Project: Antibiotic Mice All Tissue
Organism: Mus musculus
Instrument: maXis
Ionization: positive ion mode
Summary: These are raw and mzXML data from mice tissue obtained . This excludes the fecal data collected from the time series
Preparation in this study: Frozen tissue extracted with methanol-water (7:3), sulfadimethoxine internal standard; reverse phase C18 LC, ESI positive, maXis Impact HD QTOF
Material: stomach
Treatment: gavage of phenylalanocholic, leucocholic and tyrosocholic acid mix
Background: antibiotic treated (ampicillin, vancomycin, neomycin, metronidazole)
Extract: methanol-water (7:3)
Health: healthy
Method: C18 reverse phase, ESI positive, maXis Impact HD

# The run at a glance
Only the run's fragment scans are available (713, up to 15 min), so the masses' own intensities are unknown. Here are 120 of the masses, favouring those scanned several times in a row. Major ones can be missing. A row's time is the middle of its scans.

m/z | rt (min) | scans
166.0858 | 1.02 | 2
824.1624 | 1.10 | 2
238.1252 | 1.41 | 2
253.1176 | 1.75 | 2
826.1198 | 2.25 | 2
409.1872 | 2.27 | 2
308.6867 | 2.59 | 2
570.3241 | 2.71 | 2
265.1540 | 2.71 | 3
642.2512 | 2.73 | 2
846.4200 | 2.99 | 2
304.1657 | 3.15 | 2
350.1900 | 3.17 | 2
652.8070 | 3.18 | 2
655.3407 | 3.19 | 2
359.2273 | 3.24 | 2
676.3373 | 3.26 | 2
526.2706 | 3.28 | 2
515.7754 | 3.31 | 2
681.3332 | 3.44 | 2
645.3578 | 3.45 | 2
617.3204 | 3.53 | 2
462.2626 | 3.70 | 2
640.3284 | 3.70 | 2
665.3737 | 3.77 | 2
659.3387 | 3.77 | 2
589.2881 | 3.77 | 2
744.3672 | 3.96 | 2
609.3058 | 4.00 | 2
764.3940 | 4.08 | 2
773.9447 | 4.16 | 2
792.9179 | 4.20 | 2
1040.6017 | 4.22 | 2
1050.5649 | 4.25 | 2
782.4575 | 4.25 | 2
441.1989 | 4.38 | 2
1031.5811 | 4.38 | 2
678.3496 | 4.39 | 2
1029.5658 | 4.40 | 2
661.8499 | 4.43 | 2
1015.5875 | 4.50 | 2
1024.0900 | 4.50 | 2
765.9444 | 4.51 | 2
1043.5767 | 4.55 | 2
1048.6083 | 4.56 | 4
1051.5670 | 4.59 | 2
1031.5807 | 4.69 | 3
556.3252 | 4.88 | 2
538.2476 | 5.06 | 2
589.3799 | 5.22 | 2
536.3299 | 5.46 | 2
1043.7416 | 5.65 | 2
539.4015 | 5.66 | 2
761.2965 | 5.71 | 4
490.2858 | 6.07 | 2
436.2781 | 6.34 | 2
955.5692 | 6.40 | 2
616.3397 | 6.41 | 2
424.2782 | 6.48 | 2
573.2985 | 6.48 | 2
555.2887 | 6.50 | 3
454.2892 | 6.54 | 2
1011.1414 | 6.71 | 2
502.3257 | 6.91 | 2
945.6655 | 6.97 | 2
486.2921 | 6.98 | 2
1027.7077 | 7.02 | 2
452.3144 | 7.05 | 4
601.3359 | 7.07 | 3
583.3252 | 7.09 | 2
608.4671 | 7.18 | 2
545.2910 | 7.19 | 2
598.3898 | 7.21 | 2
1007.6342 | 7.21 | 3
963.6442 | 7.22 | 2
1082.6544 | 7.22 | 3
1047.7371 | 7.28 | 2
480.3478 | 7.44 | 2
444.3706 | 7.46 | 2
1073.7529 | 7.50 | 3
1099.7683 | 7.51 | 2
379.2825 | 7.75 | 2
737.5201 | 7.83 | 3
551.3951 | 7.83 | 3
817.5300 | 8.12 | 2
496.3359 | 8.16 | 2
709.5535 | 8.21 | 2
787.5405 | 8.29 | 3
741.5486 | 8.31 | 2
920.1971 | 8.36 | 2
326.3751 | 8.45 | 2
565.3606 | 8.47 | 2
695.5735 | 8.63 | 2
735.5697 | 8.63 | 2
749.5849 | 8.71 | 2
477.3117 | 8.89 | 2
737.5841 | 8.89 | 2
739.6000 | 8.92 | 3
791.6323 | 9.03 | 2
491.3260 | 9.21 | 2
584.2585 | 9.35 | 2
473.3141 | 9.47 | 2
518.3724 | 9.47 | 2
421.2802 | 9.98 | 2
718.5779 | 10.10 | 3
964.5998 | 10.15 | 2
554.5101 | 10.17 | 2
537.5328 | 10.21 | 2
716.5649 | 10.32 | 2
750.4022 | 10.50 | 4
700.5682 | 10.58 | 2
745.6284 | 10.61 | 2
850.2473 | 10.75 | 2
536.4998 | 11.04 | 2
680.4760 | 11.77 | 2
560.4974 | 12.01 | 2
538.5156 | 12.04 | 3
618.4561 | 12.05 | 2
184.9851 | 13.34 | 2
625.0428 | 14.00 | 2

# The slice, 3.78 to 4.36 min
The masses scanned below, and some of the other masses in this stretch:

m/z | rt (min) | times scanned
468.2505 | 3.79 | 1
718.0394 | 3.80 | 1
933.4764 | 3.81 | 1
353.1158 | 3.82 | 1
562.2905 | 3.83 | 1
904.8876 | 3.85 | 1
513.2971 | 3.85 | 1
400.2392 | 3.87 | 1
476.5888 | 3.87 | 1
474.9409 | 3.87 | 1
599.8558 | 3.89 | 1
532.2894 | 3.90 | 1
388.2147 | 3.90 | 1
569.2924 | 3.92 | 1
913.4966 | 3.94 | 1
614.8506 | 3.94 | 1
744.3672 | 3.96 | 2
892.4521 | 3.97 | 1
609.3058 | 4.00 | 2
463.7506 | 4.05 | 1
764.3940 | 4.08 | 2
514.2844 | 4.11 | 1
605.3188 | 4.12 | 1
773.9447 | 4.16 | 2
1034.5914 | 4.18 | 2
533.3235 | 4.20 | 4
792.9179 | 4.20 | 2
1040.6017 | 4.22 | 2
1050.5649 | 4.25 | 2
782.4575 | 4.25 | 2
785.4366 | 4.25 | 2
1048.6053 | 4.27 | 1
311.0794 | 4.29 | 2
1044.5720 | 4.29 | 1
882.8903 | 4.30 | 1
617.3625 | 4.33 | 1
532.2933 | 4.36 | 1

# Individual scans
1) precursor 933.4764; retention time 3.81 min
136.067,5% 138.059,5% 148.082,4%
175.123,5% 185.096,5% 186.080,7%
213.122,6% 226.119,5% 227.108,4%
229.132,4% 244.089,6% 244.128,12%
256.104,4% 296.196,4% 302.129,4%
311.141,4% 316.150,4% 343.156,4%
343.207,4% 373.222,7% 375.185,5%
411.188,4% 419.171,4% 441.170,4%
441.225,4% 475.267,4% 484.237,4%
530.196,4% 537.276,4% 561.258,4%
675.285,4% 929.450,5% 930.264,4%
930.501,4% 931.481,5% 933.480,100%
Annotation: Tentative composition C46H65N10O11+. Another ion of the same compound would help confirm this. Confidence 0.76.
Assigned peaks:
  933.480 = C46H65N10O11+ precursor
  229.132 = C14H17N2O+
  226.119 = C10H16N3O3+
  213.122 = C10H17N2O3+
  185.096 = C13H13O+
  175.123 = C11H15N2+

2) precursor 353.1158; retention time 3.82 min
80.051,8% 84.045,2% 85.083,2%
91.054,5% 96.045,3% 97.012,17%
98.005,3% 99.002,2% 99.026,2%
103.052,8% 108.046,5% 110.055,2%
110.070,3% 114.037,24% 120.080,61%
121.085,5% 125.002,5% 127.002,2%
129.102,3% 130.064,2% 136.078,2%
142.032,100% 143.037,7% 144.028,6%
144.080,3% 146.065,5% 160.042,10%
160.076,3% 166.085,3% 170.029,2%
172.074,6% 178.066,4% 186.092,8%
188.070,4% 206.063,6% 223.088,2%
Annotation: Ion C16H21N2O5S+, likely [M+H]+ of C16H20N2O5S; structure open. Confidence 0.86.
Assigned peaks:
  206.063 = C11H12NOS+
  186.092 = C12H12NO+
  172.074 = C11H10NO+
  160.042 = C6H10NO2S+
  144.028 = C5H6NO4+
  142.032 = C6H8NOS+
  120.080 = C8H10N+
  114.037 = C5H8NS+
  108.046 = C3H10NOS+
  103.052 = C8H7+
  91.054 = C7H7+
  80.051 = C5H6N+

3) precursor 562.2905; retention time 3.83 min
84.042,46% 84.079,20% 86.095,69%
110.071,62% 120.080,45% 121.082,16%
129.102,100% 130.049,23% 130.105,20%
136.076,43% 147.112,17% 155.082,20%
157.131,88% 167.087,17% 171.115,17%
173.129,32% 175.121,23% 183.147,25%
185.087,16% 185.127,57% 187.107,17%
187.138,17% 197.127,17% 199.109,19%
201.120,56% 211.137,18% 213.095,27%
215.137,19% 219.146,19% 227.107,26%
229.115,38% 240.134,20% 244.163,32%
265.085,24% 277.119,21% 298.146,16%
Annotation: Fragments with one fitting formula: 120.080 C8H10N+, 86.095 C5H12N+, 84.079 C5H10N+. Commonly read as 120.080 (phenylalanine immonium), 86.095 (leucine or isoleucine immonium), 84.079 (lysine or pipecolate immonium), though other structures fit.

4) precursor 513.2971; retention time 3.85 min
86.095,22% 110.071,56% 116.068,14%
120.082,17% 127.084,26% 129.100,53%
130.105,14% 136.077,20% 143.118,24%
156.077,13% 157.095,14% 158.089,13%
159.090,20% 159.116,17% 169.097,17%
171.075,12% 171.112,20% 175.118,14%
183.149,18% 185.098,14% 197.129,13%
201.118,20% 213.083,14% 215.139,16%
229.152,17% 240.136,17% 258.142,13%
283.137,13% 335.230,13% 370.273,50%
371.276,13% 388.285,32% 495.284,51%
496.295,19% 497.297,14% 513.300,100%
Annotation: Precursor loses H2O to 495.284. Fragments with one fitting formula: 159.116 C12H15+, 116.068 C5H10NO2+, 86.095 C5H12N+. Commonly read as 86.095 (leucine or isoleucine immonium), though other structures fit.

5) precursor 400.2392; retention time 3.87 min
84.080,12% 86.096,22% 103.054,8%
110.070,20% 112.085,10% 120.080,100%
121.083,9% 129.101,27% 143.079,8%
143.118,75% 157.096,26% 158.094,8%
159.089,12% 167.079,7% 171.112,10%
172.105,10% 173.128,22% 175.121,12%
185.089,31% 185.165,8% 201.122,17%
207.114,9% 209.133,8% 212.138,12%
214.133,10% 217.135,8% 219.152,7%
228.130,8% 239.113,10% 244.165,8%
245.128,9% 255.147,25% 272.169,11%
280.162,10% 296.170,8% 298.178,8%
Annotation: Fragments with one fitting formula: 86.096 C5H12N+, 84.080 C5H10N+. Commonly read as 86.096 (leucine or isoleucine immonium), though other structures fit.

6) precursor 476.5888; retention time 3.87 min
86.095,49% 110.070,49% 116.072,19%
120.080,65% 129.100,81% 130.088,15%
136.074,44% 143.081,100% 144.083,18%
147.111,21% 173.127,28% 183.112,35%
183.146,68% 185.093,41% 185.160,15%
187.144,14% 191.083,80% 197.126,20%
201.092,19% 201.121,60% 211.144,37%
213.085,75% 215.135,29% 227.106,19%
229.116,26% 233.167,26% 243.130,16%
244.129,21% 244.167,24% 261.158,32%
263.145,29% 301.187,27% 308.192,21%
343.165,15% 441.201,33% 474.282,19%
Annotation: Fragments with one fitting formula: 86.095 C5H12N+. Commonly read as 86.095 (leucine or isoleucine immonium), though other structures fit.

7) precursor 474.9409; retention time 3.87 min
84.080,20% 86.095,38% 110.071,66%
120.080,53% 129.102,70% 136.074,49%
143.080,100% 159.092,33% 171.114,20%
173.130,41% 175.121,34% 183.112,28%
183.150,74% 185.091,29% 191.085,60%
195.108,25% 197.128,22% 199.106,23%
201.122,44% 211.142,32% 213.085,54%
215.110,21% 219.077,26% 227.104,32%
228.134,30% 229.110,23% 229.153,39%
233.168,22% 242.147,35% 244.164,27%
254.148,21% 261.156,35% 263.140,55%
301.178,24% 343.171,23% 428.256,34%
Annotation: Fragments with one fitting formula: 86.095 C5H12N+, 84.080 C5H10N+. Commonly read as 86.095 (leucine or isoleucine immonium), 84.080 (lysine or pipecolate immonium), though other structures fit.

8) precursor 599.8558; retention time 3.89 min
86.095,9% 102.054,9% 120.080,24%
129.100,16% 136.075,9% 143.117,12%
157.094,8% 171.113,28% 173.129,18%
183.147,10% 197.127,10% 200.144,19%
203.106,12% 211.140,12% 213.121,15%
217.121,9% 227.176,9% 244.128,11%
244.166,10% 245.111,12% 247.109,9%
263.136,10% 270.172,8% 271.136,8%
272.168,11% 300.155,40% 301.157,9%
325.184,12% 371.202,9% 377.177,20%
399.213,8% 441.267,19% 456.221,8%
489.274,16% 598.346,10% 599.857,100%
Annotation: Fragments with one fitting formula: 102.054 C4H8NO2+, 86.095 C5H12N+. Commonly read as 86.095 (leucine or isoleucine immonium), though other structures fit.

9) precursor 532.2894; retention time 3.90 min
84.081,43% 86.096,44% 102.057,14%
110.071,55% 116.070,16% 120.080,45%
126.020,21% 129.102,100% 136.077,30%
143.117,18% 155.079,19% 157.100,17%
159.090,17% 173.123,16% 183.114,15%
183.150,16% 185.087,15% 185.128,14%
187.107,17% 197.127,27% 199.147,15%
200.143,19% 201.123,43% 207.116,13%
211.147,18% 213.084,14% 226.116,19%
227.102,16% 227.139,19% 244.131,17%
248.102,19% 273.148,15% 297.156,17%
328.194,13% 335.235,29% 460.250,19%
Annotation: Ion C26H46NO8S+, likely [M+H]+ of C26H45NO8S; structure open. Confidence 0.88. Likely class: Steroids and steroid derivatives. A better scan would help confirm this.
Assigned peaks:
  460.250 = C26H38NO4S+
  244.131 = C15H18NO2+
  211.147 = C16H19+
  207.116 = C16H15+
  200.143 = C14H18N+
  199.147 = C15H19+
  157.100 = C12H13+
  136.077 = C5H14NOS+
  120.080 = C8H10N+
  116.070 = C5H10NO2+
  86.096 = C5H12N+
  84.081 = C5H10N+

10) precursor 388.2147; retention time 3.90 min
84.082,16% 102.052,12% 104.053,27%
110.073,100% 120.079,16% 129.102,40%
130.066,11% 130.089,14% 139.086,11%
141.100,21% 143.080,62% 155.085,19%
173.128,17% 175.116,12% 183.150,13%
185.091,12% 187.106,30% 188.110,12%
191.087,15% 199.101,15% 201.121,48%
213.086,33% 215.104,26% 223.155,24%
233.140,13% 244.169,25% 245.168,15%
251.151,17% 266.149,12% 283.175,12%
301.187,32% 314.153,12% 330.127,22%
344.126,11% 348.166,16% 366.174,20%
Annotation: Fragments with one fitting formula: 155.085 C12H11+.

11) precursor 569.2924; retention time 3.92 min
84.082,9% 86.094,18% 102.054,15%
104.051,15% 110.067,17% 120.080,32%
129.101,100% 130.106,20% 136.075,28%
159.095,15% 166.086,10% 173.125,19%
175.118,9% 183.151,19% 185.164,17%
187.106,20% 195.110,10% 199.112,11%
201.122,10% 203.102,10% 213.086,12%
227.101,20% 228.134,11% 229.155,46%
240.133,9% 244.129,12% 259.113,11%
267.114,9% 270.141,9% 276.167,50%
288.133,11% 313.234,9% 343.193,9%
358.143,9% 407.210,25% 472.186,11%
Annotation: Fragments with one fitting formula: 102.054 C4H8NO2+, 84.082 C5H10N+.

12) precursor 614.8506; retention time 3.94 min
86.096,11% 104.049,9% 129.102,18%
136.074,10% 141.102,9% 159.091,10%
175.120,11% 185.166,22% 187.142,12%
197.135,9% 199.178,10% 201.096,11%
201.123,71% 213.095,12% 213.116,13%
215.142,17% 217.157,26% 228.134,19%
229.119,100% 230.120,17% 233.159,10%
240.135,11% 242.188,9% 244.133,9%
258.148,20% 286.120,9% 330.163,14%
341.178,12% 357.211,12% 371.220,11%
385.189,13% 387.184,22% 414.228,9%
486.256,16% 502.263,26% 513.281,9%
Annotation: Fragments with one fitting formula: 104.049 C7H6N+, 86.096 C5H12N+.

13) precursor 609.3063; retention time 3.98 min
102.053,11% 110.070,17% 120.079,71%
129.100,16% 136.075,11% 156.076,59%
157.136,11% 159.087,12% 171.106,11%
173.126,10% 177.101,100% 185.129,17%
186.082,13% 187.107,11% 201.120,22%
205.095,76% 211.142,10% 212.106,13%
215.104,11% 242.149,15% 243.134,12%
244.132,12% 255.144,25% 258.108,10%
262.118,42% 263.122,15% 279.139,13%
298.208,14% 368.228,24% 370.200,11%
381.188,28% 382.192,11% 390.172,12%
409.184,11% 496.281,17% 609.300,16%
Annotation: Fragments with one fitting formula: 102.053 C4H8NO2+.

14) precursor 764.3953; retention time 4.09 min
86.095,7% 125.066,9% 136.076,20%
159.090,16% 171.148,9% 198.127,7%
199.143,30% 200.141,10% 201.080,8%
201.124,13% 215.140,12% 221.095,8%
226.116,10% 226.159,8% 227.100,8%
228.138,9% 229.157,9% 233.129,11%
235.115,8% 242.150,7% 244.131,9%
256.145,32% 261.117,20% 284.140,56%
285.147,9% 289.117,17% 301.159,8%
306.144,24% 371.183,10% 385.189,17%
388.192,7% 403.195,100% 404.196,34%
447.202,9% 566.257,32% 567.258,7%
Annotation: [M+H]+ of C39H53N7O9; probably CC(C)C(N)C(=O)NC(C(=O)NC(Cc1ccc(O)cc1)C(=O)N1CCCC1C(=O)NC(Cc1c[nH]c2ccccc12)C(=O)NC(C(=O)O)C(C)O)C(C)C or a near isomer. Confidence 0.71. Likely class: Polypeptides.
Assigned peaks:
  256.145 = C15H18N3O+
  242.150 = C11H20N3O3+
  229.157 = C16H21O+
  221.095 = C16H13O+
  201.124 = C9H17N2O3+
  200.141 = C14H18N+
  199.143 = C10H19N2O2+
  198.127 = C14H16N+
  171.148 = C9H19N2O+
  159.090 = C10H11N2+
  136.076 = C8H10NO+
  86.095 = C5H12N+

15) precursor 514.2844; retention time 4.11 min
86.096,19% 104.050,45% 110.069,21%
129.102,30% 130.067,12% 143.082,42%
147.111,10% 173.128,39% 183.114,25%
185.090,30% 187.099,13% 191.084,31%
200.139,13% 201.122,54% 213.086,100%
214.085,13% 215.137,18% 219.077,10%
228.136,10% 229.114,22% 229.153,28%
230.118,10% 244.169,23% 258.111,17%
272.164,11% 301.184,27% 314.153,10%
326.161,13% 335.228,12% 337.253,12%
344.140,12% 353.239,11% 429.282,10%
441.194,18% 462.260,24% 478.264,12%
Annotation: Ion formula C26H44NO7S+; adduct and structure open. A better scan would help confirm this. Confidence 0.92.
Assigned peaks:
  478.264 = C26H40NO5S+ (2 H2O lost)
  441.194 = C22H33O7S+ (C4H11N lost)
  429.282 = C23H41O7+ (C3H3NS lost)
  258.111 = C15H16NO3+
  228.136 = C15H18NO+
  219.077 = C16H11O+
  214.085 = C13H12NO2+
  191.084 = C15H11+
  183.114 = C14H15+
  130.067 = C6H12NS+
  104.050 = C7H6N+
  86.096 = C5H12N+

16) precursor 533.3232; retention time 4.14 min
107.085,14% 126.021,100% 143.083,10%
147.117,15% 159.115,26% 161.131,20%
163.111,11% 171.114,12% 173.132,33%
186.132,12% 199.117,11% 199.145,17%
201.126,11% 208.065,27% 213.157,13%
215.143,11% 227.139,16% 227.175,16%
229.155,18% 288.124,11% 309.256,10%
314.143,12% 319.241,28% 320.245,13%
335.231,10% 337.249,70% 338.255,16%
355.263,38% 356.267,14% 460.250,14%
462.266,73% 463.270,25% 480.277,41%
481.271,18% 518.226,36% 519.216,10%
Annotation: [M+NH4]+ of C26H45NO7S; probably taurohyocholic acid, CC(CCC(=O)NCCS(=O)(=O)O)C1CCC2C3C(O)C(O)C4CC(O)CCC4(C)C3CCC12C or a near isomer. Confidence 0.78.
Assigned peaks:
  481.271 = C25H41N2O5S+
  480.277 = C26H42NO5S+ (2 H2O + NH3 lost)
  462.266 = C26H40NO4S+
  335.231 = C19H31N2O3+
  314.143 = C15H24NO4S+
  229.155 = C11H21N2O3+
  227.175 = C12H23N2O2+
  227.139 = C11H19N2O3+
  215.143 = C15H19O+
  213.157 = C11H21N2O2+
  201.126 = C14H17O+
  186.132 = C10H20NS+
  173.132 = C13H17+
  171.114 = C13H15+
  163.111 = C11H15O+
  161.131 = C12H17+
  159.115 = C12H15+
  147.117 = C11H15+
  126.021 = C2H8NO3S+
  107.085 = C8H11+
Possible structures for C26H45NO7S [M+NH4]+ (probability):
  taurohyocholic acid, CC(CCC(=O)NCCS(=O)(=O)O)C1CCC2C3C(O)C(O)C4CC(O)CCC4(C)C3CCC12C: 0.40
  CC(CCC(=O)NCCS(=O)(=O)O)C1CCC2C3(O)CCC4CC(O)CCC4(C)C3CC(O)C12C: 0.13
  CC(CCC(=O)NCCS(=O)(=O)O)C1CCC2C3C(O)CC4CC(O)CCC4(C)C3(O)CCC12C: 0.06
  CC(CCC(=O)NCCS(=O)(=O)O)C1CCC2(O)C3C(O)CC4CC(O)CCC4(C)C3CCC12C: 0.06
  something else: 0.35

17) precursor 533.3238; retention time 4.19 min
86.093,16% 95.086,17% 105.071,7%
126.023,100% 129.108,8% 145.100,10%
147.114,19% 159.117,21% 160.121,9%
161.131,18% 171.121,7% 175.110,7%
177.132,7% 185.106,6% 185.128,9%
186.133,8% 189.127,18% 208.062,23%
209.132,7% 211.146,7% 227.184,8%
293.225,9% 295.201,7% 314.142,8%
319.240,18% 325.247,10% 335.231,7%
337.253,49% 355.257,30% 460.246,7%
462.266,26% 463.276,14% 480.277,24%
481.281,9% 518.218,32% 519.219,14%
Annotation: Ion C26H49N2O7S+, likely [M+NH4]+ of C26H45NO7S; structure open. Confidence 0.91. Likely class: Steroids and steroid derivatives.
Assigned peaks:
  480.277 = C26H42NO5S+ (2 H2O + NH3 lost)
  463.276 = C22H43N2O6S+ (C4H6O lost)
  462.266 = C26H40NO4S+
  355.257 = C19H35N2O4+
  325.247 = C18H33N2O3+
  314.142 = C15H24NO4S+
  227.184 = C14H27S+
  211.146 = C16H19+
  208.062 = C7H14NO4S+
  189.127 = C13H17O+
  185.128 = C9H17N2O2+
  185.106 = C12H13N2+
  175.110 = C12H15O+
  161.131 = C12H17+
  159.117 = C12H15+
  145.100 = C11H13+
  126.023 = C2H8NO3S+
  105.071 = C8H9+
  95.086 = C7H11+
Possible structures for C26H45NO7S [M+NH4]+ (probability):
  taurohyocholic acid, CC(CCC(=O)NCCS(=O)(=O)O)C1CCC2C3C(O)C(O)C4CC(O)CCC4(C)C3CCC12C: 0.27
  CC(CCC(=O)NCCS(=O)(=O)O)C1CCC2C3(O)CCC4CC(O)CCC4(C)C3CC(O)C12C: 0.05
  CC(CCC(=O)NCCS(=O)(=O)O)C1CCC2(O)C3C(O)CC4CC(O)CCC4(C)C3CCC12C: 0.04
  something else: 0.64

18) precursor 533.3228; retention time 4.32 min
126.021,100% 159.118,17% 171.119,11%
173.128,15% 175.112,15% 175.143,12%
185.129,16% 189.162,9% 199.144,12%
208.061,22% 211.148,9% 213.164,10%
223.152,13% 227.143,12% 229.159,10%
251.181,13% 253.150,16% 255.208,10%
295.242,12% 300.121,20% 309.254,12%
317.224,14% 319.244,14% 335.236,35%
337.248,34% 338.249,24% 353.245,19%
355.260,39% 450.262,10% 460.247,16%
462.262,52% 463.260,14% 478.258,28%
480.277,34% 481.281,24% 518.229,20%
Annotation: Ion C26H49N2O7S+, likely [M+NH4]+ of C26H45NO7S; structure open. Confidence 0.90. Likely class: Steroids and steroid derivatives. A better scan would help confirm this.
Assigned peaks:
  480.277 = C26H42NO5S+ (2 H2O + NH3 lost)
  463.260 = C25H39N2O4S+
  317.224 = C16H33N2O2S+
  295.242 = C19H35S+
  255.208 = C19H27+
  251.181 = C16H27S+
  211.148 = C16H19+
  199.144 = C10H19N2O2+
  189.162 = C14H21+
  185.129 = C9H17N2O2+
  175.143 = C8H19N2O2+
  173.128 = C8H17N2O2+
  171.119 = C10H19S+
  159.118 = C9H19S+
  126.021 = C2H8NO3S+
Possible structures for C26H45NO7S [M+NH4]+ (probability):
  taurohyocholic acid, CC(CCC(=O)NCCS(=O)(=O)O)C1CCC2C3C(O)C(O)C4CC(O)CCC4(C)C3CCC12C: 0.24
  CC(CCC(=O)NCCS(=O)(=O)O)C1CCC2C3(O)CCC4CC(O)CCC4(C)C3CC(O)C12C: 0.05
  CC(CCC(=O)NCCS(=O)(=O)O)C1CCC2(O)C3C(O)CC4CC(O)CCC4(C)C3CCC12C: 0.04
  something else: 0.67

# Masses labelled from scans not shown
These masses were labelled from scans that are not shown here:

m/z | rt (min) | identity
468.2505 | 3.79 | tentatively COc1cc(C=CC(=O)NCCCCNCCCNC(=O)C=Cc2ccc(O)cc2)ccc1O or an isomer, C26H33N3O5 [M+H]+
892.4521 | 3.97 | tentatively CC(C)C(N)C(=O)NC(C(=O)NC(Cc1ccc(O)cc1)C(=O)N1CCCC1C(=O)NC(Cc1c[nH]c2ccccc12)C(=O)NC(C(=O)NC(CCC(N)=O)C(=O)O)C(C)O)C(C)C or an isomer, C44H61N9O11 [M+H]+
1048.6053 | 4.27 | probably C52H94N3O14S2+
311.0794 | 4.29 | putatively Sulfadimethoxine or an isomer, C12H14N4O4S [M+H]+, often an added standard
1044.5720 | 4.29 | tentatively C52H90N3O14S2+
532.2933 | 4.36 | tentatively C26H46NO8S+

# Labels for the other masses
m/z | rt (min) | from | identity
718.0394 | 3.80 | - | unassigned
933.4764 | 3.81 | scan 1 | tentatively C46H65N10O11+
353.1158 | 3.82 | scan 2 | probably C16H20N2O5S [M+H]+
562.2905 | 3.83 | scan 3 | unassigned
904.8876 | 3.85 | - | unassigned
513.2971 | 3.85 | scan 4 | unassigned
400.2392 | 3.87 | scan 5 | unassigned
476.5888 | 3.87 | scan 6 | unassigned
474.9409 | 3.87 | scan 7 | unassigned
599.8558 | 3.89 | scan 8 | unassigned
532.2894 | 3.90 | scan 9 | probably C26H45NO8S [M+H]+
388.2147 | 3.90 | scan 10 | unassigned
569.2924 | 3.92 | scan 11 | unassigned
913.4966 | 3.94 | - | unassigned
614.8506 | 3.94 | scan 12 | unassigned
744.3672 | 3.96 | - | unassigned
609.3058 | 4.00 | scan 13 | unassigned
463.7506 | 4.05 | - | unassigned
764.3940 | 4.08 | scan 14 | likely CC(C)C(N)C(=O)NC(C(=O)NC(Cc1ccc(O)cc1)C(=O)N1CCCC1C(=O)NC(Cc1c[nH]c2ccccc12)C(=O)NC(C(=O)O)C(C)O)C(C)C or an isomer, C39H53N7O9 [M+H]+
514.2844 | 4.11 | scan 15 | probably C26H44NO7S+
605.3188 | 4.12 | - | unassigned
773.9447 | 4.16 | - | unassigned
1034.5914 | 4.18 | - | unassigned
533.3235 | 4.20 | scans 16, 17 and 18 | likely taurohyocholic acid or an isomer, C26H45NO7S [M+NH4]+
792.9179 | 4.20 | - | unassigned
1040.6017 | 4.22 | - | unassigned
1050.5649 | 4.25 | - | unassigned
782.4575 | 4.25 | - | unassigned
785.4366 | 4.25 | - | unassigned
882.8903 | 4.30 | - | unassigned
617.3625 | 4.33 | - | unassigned